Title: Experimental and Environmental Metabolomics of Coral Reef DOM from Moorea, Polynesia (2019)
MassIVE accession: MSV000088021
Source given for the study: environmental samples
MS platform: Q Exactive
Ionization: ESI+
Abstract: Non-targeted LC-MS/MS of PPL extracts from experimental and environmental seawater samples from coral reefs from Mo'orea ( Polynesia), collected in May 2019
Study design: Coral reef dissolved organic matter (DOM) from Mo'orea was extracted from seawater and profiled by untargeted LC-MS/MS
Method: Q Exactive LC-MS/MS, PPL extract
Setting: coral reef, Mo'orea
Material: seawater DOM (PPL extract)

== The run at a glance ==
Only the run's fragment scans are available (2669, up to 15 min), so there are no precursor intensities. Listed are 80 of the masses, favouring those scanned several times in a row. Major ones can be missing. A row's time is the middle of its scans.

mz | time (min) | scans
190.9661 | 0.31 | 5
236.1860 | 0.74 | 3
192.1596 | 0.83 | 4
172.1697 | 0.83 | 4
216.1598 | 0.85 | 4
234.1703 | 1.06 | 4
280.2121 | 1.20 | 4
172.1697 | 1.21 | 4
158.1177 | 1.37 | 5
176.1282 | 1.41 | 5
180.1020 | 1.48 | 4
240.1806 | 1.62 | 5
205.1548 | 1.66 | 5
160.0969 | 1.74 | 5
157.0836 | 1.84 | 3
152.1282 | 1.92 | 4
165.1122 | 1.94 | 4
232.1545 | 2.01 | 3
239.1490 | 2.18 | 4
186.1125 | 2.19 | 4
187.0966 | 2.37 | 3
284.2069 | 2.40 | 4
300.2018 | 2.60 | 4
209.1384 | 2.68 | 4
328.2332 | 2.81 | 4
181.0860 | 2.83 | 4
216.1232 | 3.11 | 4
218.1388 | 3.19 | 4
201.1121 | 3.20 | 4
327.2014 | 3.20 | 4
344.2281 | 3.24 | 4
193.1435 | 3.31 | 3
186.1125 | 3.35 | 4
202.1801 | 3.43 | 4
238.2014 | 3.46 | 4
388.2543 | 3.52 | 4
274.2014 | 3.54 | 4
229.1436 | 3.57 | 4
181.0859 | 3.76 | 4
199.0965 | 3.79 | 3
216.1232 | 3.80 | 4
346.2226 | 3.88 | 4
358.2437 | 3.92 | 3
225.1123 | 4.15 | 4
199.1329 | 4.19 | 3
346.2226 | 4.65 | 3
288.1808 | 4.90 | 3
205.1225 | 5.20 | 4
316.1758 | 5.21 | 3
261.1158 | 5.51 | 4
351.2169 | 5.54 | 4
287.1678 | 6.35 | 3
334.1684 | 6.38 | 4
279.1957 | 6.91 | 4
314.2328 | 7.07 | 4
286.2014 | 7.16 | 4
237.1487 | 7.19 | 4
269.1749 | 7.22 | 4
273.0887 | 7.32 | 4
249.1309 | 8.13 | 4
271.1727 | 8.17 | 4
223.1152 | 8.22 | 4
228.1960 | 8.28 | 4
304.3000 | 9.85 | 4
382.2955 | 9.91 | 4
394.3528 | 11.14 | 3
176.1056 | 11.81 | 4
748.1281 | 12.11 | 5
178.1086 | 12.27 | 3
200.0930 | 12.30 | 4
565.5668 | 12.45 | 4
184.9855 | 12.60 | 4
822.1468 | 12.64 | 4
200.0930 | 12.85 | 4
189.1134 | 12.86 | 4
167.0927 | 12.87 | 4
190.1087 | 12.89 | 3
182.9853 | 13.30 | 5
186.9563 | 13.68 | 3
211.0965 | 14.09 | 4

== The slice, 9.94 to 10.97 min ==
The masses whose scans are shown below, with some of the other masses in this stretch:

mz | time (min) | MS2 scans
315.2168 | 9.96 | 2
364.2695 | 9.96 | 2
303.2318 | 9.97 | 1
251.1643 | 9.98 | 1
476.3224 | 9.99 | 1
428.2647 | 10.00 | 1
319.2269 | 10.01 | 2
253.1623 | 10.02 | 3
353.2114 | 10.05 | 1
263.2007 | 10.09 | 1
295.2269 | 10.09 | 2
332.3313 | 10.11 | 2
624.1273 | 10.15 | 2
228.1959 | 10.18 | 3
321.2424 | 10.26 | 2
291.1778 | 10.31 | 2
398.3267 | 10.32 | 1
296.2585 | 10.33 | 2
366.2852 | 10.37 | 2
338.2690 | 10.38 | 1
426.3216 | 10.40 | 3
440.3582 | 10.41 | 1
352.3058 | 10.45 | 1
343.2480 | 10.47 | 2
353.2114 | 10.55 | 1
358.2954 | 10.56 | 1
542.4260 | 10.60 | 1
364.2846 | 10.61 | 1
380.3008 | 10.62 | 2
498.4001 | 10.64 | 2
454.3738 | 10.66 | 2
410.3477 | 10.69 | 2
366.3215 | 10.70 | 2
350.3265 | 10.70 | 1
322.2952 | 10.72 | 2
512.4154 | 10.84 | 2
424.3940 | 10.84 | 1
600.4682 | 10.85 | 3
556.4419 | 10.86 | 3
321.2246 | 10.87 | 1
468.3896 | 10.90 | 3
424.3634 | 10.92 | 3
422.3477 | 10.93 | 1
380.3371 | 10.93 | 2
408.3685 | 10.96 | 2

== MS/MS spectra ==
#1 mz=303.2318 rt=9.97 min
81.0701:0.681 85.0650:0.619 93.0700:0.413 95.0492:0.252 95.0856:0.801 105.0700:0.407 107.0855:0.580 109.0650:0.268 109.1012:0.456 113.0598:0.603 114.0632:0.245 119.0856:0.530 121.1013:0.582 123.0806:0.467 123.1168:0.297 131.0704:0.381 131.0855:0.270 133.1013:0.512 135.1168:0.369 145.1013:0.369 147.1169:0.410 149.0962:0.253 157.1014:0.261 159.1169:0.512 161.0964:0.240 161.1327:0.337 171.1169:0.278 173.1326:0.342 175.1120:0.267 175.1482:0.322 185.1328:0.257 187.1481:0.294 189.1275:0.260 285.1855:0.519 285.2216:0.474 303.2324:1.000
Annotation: Ion formula C20H31O2+; adduct and structure open.
Assigned peaks:
303.2324 C20H31O2+ (precursor)
285.2216 C20H29O+
189.1275 C13H17O+
187.1481 C14H19+
185.1328 C14H17+
175.1482 C13H19+
175.1120 C12H15O+
173.1326 C13H17+
171.1169 C13H15+
161.1327 C12H17+
161.0964 C11H13O+
159.1169 C12H15+
157.1014 C12H13+
149.0962 C10H13O+
147.1169 C11H15+
145.1013 C11H13+
135.1168 C10H15+
131.0855 C10H11+
123.1168 C9H15+
119.0856 C9H11+
113.0598 C6H9O2+
109.1012 C8H13+
109.0650 C7H9O+
107.0855 C8H11+
105.0700 C8H9+
95.0856 C7H11+
95.0492 C6H7O+
93.0700 C7H9+
85.0650 C5H9O+
81.0701 C6H9+

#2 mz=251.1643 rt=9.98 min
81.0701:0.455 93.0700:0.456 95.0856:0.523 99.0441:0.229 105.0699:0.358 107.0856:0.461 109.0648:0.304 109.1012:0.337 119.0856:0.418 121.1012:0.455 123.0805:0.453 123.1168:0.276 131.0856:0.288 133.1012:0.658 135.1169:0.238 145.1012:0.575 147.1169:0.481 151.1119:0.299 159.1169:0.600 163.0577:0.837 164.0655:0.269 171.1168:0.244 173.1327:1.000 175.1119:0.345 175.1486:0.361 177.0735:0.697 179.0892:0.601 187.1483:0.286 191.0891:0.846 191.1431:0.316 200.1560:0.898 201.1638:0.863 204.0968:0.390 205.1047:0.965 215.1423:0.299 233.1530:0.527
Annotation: C15H23O3+; most likely C15H22O3 as [M+H]+. No structure assigned.
Assigned peaks:
233.1530 C15H21O2+
215.1423 C15H19O+
191.1431 C13H19O+
187.1483 C14H19+
175.1486 C13H19+
175.1119 C12H15O+
173.1327 C13H17+
171.1168 C13H15+
159.1169 C12H15+
151.1119 C10H15O+
147.1169 C11H15+
145.1012 C11H13+
135.1169 C10H15+
131.0856 C10H11+
123.1168 C9H15+
119.0856 C9H11+
109.1012 C8H13+
109.0648 C7H9O+
107.0856 C8H11+
105.0699 C8H9+
99.0441 C5H7O2+
95.0856 C7H11+
93.0700 C7H9+
81.0701 C6H9+

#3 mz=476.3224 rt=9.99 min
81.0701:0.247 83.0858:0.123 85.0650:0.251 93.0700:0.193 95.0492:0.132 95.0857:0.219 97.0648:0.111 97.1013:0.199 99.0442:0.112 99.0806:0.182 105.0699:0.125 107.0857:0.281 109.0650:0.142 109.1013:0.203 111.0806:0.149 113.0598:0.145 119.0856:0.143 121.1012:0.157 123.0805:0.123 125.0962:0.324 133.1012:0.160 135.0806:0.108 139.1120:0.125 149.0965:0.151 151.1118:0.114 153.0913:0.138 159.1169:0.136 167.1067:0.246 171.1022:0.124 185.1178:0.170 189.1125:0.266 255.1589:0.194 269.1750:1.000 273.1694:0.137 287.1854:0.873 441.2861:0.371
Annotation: Ion formula probably C24H46NO8+.
Assigned peaks:
441.2861 C24H41O7+
287.1854 C15H27O5+
273.1694 C14H25O5+
269.1750 C15H25O4+
255.1589 C14H23O4+
189.1125 C9H17O4+
185.1178 C10H17O3+
171.1022 C9H15O3+
167.1067 C10H15O2+
159.1169 C12H15+
153.0913 C9H13O2+
151.1118 C10H15O+
149.0965 C10H13O+
139.1120 C9H15O+
135.0806 C9H11O+
125.0962 C8H13O+
119.0856 C9H11+
113.0598 C6H9O2+
111.0806 C7H11O+
109.1013 C8H13+
109.0650 C7H9O+
107.0857 C8H11+
105.0699 C8H9+
99.0806 C6H11O+
99.0442 C5H7O2+
97.1013 C7H13+
97.0648 C6H9O+
95.0857 C7H11+
95.0492 C6H7O+
93.0700 C7H9+
85.0650 C5H9O+
83.0858 C6H11+
81.0701 C6H9+

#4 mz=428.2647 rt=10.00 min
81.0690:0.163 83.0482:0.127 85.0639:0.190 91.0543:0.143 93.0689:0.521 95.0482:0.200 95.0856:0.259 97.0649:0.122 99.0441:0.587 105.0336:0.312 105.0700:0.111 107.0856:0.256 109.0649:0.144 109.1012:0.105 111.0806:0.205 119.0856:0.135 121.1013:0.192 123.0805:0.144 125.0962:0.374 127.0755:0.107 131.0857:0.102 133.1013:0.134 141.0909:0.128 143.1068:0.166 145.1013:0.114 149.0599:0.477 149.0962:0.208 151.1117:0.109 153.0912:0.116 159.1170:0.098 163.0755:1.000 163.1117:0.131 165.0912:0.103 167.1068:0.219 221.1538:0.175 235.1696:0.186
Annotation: Ion formula probably C22H38NO7+. Another ion of the same compound would help confirm this.
Assigned peaks:
235.1696 C15H23O2+
221.1538 C14H21O2+
167.1068 C10H15O2+
165.0912 C10H13O2+
163.1117 C11H15O+
163.0755 C10H11O2+
159.1170 C12H15+
153.0912 C9H13O2+
151.1117 C10H15O+
149.0962 C10H13O+
149.0599 C9H9O2+
145.1013 C11H13+
143.1068 C8H15O2+
141.0909 C8H13O2+
131.0857 C10H11+
127.0755 C7H11O2+
125.0962 C8H13O+
119.0856 C9H11+
111.0806 C7H11O+
109.1012 C8H13+
109.0649 C7H9O+
107.0856 C8H11+
105.0700 C8H9+
105.0336 C7H5O+
99.0441 C5H7O2+
97.0649 C6H9O+
95.0856 C7H11+
91.0543 C7H7+
83.0482 C5H7O+
81.0690 C6H9+

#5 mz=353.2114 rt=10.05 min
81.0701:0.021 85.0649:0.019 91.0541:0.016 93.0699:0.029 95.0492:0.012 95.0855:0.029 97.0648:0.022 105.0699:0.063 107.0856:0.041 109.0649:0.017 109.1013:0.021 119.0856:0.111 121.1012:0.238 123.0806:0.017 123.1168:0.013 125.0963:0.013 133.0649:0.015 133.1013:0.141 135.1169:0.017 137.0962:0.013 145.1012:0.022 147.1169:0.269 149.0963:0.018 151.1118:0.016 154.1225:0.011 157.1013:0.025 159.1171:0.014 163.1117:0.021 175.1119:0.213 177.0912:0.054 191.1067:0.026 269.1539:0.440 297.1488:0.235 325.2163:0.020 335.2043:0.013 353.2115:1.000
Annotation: Ion formula C23H29O3+; adduct and structure open.
Assigned peaks:
353.2115 C23H29O3+ (precursor)
325.2163 C22H29O2+
297.1488 C19H21O3+
269.1539 C18H21O2+
191.1067 C12H15O2+
177.0912 C11H13O2+
175.1119 C12H15O+
163.1117 C11H15O+
157.1013 C12H13+
147.1169 C11H15+
145.1012 C11H13+
119.0856 C9H11+
109.1013 C8H13+
107.0856 C8H11+
105.0699 C8H9+
97.0648 C6H9O+
95.0855 C7H11+
93.0699 C7H9+
85.0649 C5H9O+
81.0701 C6H9+

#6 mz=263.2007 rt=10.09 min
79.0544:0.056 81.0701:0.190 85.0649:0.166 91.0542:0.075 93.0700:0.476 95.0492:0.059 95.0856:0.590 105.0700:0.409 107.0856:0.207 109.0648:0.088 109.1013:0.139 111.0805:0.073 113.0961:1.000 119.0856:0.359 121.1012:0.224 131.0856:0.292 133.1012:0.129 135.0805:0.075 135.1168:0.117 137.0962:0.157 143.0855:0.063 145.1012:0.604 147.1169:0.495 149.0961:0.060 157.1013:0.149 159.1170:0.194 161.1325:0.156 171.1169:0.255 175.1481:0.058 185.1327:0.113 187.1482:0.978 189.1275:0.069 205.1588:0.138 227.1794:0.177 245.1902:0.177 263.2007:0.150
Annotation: Ion formula C17H27O2+; adduct and structure open.
Assigned peaks:
263.2007 C17H27O2+ (precursor)
245.1902 C17H25O+
227.1794 C17H23+
205.1588 C14H21O+
189.1275 C13H17O+
187.1482 C14H19+
185.1327 C14H17+
175.1481 C13H19+
161.1325 C12H17+
159.1170 C12H15+
149.0961 C10H13O+
147.1169 C11H15+
145.1012 C11H13+
143.0855 C11H11+
137.0962 C9H13O+
135.1168 C10H15+
135.0805 C9H11O+
131.0856 C10H11+
119.0856 C9H11+
113.0961 C7H13O+
111.0805 C7H11O+
109.1013 C8H13+
109.0648 C7H9O+
107.0856 C8H11+
105.0700 C8H9+
95.0856 C7H11+
95.0492 C6H7O+
93.0700 C7H9+
91.0542 C7H7+
85.0649 C5H9O+
81.0701 C6H9+
79.0544 C6H7+

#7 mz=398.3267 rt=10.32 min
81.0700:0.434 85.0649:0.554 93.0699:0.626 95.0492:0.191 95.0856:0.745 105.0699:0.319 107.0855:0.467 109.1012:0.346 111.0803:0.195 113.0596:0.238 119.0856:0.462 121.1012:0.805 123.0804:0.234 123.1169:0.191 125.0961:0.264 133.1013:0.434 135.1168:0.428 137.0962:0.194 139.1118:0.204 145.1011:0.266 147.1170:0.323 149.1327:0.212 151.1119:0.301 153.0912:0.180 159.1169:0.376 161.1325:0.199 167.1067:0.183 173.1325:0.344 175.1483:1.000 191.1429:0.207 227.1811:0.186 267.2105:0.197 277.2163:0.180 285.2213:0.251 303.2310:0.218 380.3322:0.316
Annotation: Ion formula probably C23H44NO4+.
Assigned peaks:
285.2213 C20H29O+
267.2105 C20H27+
191.1429 C13H19O+
175.1483 C13H19+
173.1325 C13H17+
167.1067 C10H15O2+
161.1325 C12H17+
159.1169 C12H15+
153.0912 C9H13O2+
151.1119 C10H15O+
149.1327 C11H17+
147.1170 C11H15+
145.1011 C11H13+
139.1118 C9H15O+
137.0962 C9H13O+
135.1168 C10H15+
125.0961 C8H13O+
123.1169 C9H15+
119.0856 C9H11+
113.0596 C6H9O2+
111.0803 C7H11O+
109.1012 C8H13+
107.0855 C8H11+
105.0699 C8H9+
95.0856 C7H11+
95.0492 C6H7O+
93.0699 C7H9+
85.0649 C5H9O+
81.0700 C6H9+

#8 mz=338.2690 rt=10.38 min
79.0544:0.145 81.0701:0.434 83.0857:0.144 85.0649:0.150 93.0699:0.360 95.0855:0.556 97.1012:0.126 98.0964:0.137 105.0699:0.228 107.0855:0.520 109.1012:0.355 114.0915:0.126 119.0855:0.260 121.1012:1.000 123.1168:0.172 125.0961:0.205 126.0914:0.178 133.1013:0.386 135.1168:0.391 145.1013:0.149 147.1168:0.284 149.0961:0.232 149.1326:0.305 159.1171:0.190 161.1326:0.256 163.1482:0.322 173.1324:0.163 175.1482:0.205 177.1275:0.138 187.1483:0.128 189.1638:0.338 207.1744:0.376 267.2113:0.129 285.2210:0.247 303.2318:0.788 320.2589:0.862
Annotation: Ion formula C20H36NO3+; adduct and structure open.
Assigned peaks:
320.2589 C20H34NO2+
303.2318 C20H31O2+
285.2210 C20H29O+
267.2113 C20H27+
207.1744 C14H23O+
189.1638 C14H21+
177.1275 C12H17O+
175.1482 C13H19+
173.1324 C13H17+
163.1482 C12H19+
161.1326 C12H17+
159.1171 C12H15+
149.1326 C11H17+
149.0961 C10H13O+
147.1168 C11H15+
145.1013 C11H13+
135.1168 C10H15+
125.0961 C8H13O+
123.1168 C9H15+
119.0855 C9H11+
109.1012 C8H13+
107.0855 C8H11+
105.0699 C8H9+
97.1012 C7H13+
95.0855 C7H11+
93.0699 C7H9+
85.0649 C5H9O+
83.0857 C6H11+
81.0701 C6H9+
79.0544 C6H7+

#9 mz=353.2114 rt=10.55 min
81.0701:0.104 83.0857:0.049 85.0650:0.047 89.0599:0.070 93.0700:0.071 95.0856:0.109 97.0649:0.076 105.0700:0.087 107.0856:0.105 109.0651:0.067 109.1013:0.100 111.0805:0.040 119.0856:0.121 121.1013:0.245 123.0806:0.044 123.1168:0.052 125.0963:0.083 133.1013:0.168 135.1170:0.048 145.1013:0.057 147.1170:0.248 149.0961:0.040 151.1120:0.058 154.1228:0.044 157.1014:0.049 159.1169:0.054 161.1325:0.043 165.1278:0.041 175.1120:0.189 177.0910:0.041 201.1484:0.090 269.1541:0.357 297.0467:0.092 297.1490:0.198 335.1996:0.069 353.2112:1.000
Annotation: Ion formula C23H29O3+; adduct and structure open.
Assigned peaks:
353.2112 C23H29O3+ (precursor)
297.1490 C19H21O3+
269.1541 C18H21O2+
201.1484 C11H21O3+
177.0910 C11H13O2+
175.1120 C12H15O+
165.1278 C11H17O+
161.1325 C12H17+
159.1169 C12H15+
157.1014 C12H13+
151.1120 C10H15O+
149.0961 C10H13O+
147.1170 C11H15+
145.1013 C11H13+
135.1170 C10H15+
125.0963 C8H13O+
123.1168 C9H15+
119.0856 C9H11+
111.0805 C7H11O+
109.1013 C8H13+
109.0651 C7H9O+
107.0856 C8H11+
105.0700 C8H9+
97.0649 C6H9O+
95.0856 C7H11+
93.0700 C7H9+
85.0650 C5H9O+
83.0857 C6H11+
81.0701 C6H9+

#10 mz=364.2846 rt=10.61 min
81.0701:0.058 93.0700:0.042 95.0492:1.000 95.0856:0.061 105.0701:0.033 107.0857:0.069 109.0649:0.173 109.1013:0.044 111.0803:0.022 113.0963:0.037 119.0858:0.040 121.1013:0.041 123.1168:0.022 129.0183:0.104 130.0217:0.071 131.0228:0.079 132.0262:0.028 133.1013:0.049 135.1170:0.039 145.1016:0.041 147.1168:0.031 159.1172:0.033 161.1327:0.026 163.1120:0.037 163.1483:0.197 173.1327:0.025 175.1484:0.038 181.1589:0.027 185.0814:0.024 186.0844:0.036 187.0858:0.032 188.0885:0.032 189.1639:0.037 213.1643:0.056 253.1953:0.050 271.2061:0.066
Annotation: Ion formula C22H38NO3+; adduct and structure open.
Assigned peaks:
271.2061 C19H27O+
253.1953 C19H25+
163.1483 C12H19+
145.1016 C11H13+
119.0858 C9H11+
109.1013 C8H13+
109.0649 C7H9O+
107.0857 C8H11+
95.0856 C7H11+
95.0492 C6H7O+
93.0700 C7H9+
81.0701 C6H9+

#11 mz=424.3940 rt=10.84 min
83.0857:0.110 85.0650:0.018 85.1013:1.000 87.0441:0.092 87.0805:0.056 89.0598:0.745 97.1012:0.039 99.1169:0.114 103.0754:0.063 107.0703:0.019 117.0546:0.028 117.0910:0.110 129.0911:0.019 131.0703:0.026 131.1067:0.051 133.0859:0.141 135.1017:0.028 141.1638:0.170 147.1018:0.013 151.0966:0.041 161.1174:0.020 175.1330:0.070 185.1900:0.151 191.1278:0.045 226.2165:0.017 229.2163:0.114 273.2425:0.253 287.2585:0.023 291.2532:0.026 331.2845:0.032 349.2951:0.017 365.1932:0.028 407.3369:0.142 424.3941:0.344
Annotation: By mass alone: 141.1638 C10H21+, 131.1067 C7H15O2+, 117.0910 C6H13O2+, 103.0754 C5H11O2+, 99.1169 C7H15+, 89.0598 C4H9O2+, 87.0805 C5H11O+, 87.0441 C4H7O2+, 85.1013 C6H13+, 83.0857 C6H11+. Commonly read as 89.0598 (polyethylene glycol unit), though other structures fit.

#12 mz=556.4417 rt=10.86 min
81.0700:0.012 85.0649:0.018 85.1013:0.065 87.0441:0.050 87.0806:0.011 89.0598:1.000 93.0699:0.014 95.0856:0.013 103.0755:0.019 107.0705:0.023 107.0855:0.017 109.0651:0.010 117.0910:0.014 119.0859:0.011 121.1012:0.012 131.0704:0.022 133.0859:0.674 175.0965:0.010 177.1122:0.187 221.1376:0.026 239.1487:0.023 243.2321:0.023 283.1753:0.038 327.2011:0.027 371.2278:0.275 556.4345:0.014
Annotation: [M+NH4]+ of C28H58O9; probably Octaethylene glycol monododecyl ether, CCCCCCCCCCCCOCCOCCOCCOCCOCCOCCOCCOCCO or a near isomer. Likely class: Organooxygen compounds.
Assigned peaks:
371.2278 C16H35O9+
177.1122 C8H17O4+
89.0598 C4H9O2+
87.0441 C4H7O2+
85.1013 C6H13+

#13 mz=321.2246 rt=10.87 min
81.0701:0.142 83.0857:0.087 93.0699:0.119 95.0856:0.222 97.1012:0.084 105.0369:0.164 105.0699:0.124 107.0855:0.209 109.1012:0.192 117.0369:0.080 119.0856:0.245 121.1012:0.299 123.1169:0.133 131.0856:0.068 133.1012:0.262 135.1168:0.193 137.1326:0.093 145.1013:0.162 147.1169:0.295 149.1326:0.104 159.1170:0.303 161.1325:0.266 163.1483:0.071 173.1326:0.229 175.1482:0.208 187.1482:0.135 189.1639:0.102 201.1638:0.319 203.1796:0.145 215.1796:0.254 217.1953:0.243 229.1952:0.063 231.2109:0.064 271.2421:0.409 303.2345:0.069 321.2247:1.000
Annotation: Candidate ion formulas, none certain: C20H33OS+, score 0.86. Assuming C20H33OS+: peaks explained: 271.2421 C20H31+, 231.2109 C17H27+, 229.1952 C17H25+, 217.1953 C16H25+, 215.1796 C16H23+, 203.1796 C15H23+, 201.1638 C15H21+, 189.1639 C14H21+, 187.1482 C14H19+, 175.1482 C13H19+, 173.1326 C13H17+, 163.1483 C12H19+, 161.1325 C12H17+, 159.1170 C12H15+, 149.1326 C11H17+, 147.1169 C11H15+, 145.1013 C11H13+, 137.1326 C10H17+, 135.1168 C10H15+, 131.0856 C10H11+, 123.1169 C9H15+, 119.0856 C9H11+, 117.0369 C5H9OS+, 109.1012 C8H13+, 107.0855 C8H11+, 105.0699 C8H9+, 105.0369 C4H9OS+, 97.1012 C7H13+, 95.0856 C7H11+, 93.0699 C7H9+, 83.0857 C6H11+, 81.0701 C6H9+.

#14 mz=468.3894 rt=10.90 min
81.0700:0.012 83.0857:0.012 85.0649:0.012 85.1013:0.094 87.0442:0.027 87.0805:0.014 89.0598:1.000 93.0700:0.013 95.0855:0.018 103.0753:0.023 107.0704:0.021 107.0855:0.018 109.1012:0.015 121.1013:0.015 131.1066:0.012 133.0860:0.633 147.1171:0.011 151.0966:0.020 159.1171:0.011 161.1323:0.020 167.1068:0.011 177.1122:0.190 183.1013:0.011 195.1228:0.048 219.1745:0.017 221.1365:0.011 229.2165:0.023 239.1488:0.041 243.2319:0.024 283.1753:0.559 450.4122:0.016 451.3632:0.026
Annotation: C24H54NO7+; most likely C24H50O7 as [M+NH4]+. No structure assigned. Likely class: Organooxygen compounds.
Ranked candidates for C24H50O7 [M+NH4]+:
Hexaethylene glycol monododecyl ether, CCCCCCCCCCCCOCCOCCOCCOCCOCCOCCO: 38%
CCCCCCCCCCC(C)OCCOCCOCCOCCOCCOCCO (in silico): 5%
not listed: 57%
Assigned peaks:
283.1753 C12H27O7+
239.1488 C10H23O6+
195.1228 C8H19O5+
85.1013 C6H13+

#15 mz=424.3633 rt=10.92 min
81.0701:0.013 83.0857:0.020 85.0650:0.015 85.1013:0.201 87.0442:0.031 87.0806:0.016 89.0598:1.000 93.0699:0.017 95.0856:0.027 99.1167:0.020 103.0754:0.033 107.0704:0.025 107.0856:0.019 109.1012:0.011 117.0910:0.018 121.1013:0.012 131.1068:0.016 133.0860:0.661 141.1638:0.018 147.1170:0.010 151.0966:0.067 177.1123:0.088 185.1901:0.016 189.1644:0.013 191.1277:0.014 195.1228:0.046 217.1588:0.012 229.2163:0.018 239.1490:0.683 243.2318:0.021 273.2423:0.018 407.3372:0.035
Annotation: [M+NH4]+ of C22H46O6; probably Laureth-5, CCCCCCCCCCCCOCCOCCOCCOCCOCCO or a near isomer. Likely class: Organooxygen compounds.
Assigned peaks:
239.1490 C10H23O6+
195.1228 C8H19O5+
151.0966 C6H15O4+
85.1013 C6H13+

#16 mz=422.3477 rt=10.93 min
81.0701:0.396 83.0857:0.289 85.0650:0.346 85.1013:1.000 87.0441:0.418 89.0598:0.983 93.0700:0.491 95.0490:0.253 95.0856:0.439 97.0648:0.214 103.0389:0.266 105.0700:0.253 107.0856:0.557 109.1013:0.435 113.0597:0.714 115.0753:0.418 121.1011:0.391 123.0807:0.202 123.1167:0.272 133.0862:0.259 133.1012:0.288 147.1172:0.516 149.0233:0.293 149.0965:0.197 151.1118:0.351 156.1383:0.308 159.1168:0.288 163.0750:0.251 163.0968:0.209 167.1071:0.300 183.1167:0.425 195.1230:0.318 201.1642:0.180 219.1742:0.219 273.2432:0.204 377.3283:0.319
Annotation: Ion formula probably C22H48NO6+.
Assigned peaks:
273.2432 C16H33O3+
219.1742 C15H23O+
201.1642 C15H21+
195.1230 C8H19O5+
183.1167 C14H15+
167.1071 C10H15O2+
163.0968 C7H15O4+
163.0750 C10H11O2+
159.1168 C12H15+
156.1383 C9H18NO+
151.1118 C10H15O+
149.0965 C10H13O+
147.1172 C11H15+
123.1167 C9H15+
115.0753 C6H11O2+
113.0597 C6H9O2+
109.1013 C8H13+
107.0856 C8H11+
105.0700 C8H9+
103.0389 C4H7O3+
97.0648 C6H9O+
95.0856 C7H11+
95.0490 C6H7O+
93.0700 C7H9+
87.0441 C4H7O2+
85.1013 C6H13+
85.0650 C5H9O+
83.0857 C6H11+
81.0701 C6H9+

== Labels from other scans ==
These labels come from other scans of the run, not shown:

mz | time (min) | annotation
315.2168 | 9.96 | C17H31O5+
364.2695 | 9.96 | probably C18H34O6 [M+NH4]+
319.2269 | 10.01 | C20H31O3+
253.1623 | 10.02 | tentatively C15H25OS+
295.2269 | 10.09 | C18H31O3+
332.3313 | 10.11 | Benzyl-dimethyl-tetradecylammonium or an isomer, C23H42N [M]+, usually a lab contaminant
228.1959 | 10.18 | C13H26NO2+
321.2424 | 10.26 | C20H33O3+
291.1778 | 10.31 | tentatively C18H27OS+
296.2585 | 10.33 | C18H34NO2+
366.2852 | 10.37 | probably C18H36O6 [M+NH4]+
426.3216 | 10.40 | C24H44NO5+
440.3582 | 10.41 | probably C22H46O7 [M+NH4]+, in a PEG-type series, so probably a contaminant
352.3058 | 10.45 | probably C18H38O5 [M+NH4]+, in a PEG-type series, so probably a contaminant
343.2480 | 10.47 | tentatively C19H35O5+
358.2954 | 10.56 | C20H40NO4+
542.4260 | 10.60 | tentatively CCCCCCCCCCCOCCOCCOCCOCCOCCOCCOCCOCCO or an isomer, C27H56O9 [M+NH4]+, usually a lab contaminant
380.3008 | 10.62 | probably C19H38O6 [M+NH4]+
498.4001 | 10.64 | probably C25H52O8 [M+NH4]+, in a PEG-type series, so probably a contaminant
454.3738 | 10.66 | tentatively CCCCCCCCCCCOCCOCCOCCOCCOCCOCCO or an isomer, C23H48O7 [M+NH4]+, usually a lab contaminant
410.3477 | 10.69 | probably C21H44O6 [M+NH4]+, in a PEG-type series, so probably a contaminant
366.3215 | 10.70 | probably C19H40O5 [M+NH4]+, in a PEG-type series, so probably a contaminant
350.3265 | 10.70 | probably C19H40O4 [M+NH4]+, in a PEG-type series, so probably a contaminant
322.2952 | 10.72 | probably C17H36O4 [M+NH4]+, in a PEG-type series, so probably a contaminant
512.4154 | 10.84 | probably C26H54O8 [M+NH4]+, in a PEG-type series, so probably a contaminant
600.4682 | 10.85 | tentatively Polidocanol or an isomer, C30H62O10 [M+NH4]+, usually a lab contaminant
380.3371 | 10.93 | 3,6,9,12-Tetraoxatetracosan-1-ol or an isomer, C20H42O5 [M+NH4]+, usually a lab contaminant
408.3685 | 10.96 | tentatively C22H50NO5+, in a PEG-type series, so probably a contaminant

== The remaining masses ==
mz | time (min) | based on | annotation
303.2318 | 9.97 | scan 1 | C20H31O2+
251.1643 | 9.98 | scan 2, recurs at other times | probably C15H22O3 [M+H]+ (perhaps background, or a peak's tail)
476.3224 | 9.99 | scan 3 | tentatively C24H46NO8+
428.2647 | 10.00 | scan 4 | tentatively C22H38NO7+
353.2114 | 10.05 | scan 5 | C23H29O3+
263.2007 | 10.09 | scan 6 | C17H27O2+
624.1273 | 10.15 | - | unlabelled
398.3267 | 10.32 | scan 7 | tentatively C23H44NO4+
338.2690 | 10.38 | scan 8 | C20H36NO3+
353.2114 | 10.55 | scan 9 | C23H29O3+
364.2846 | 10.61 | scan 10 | C22H38NO3+
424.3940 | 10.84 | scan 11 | unlabelled
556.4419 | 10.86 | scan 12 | likely Octaethylene glycol monododecyl ether or an isomer, C28H58O9 [M+NH4]+, usually a lab contaminant
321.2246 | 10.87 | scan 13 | unlabelled
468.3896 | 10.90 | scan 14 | probably C24H50O7 [M+NH4]+, in a PEG-type series, so probably a contaminant
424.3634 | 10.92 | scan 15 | likely Laureth-5 or an isomer, C22H46O6 [M+NH4]+, usually a lab contaminant
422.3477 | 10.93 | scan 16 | tentatively C22H48NO6+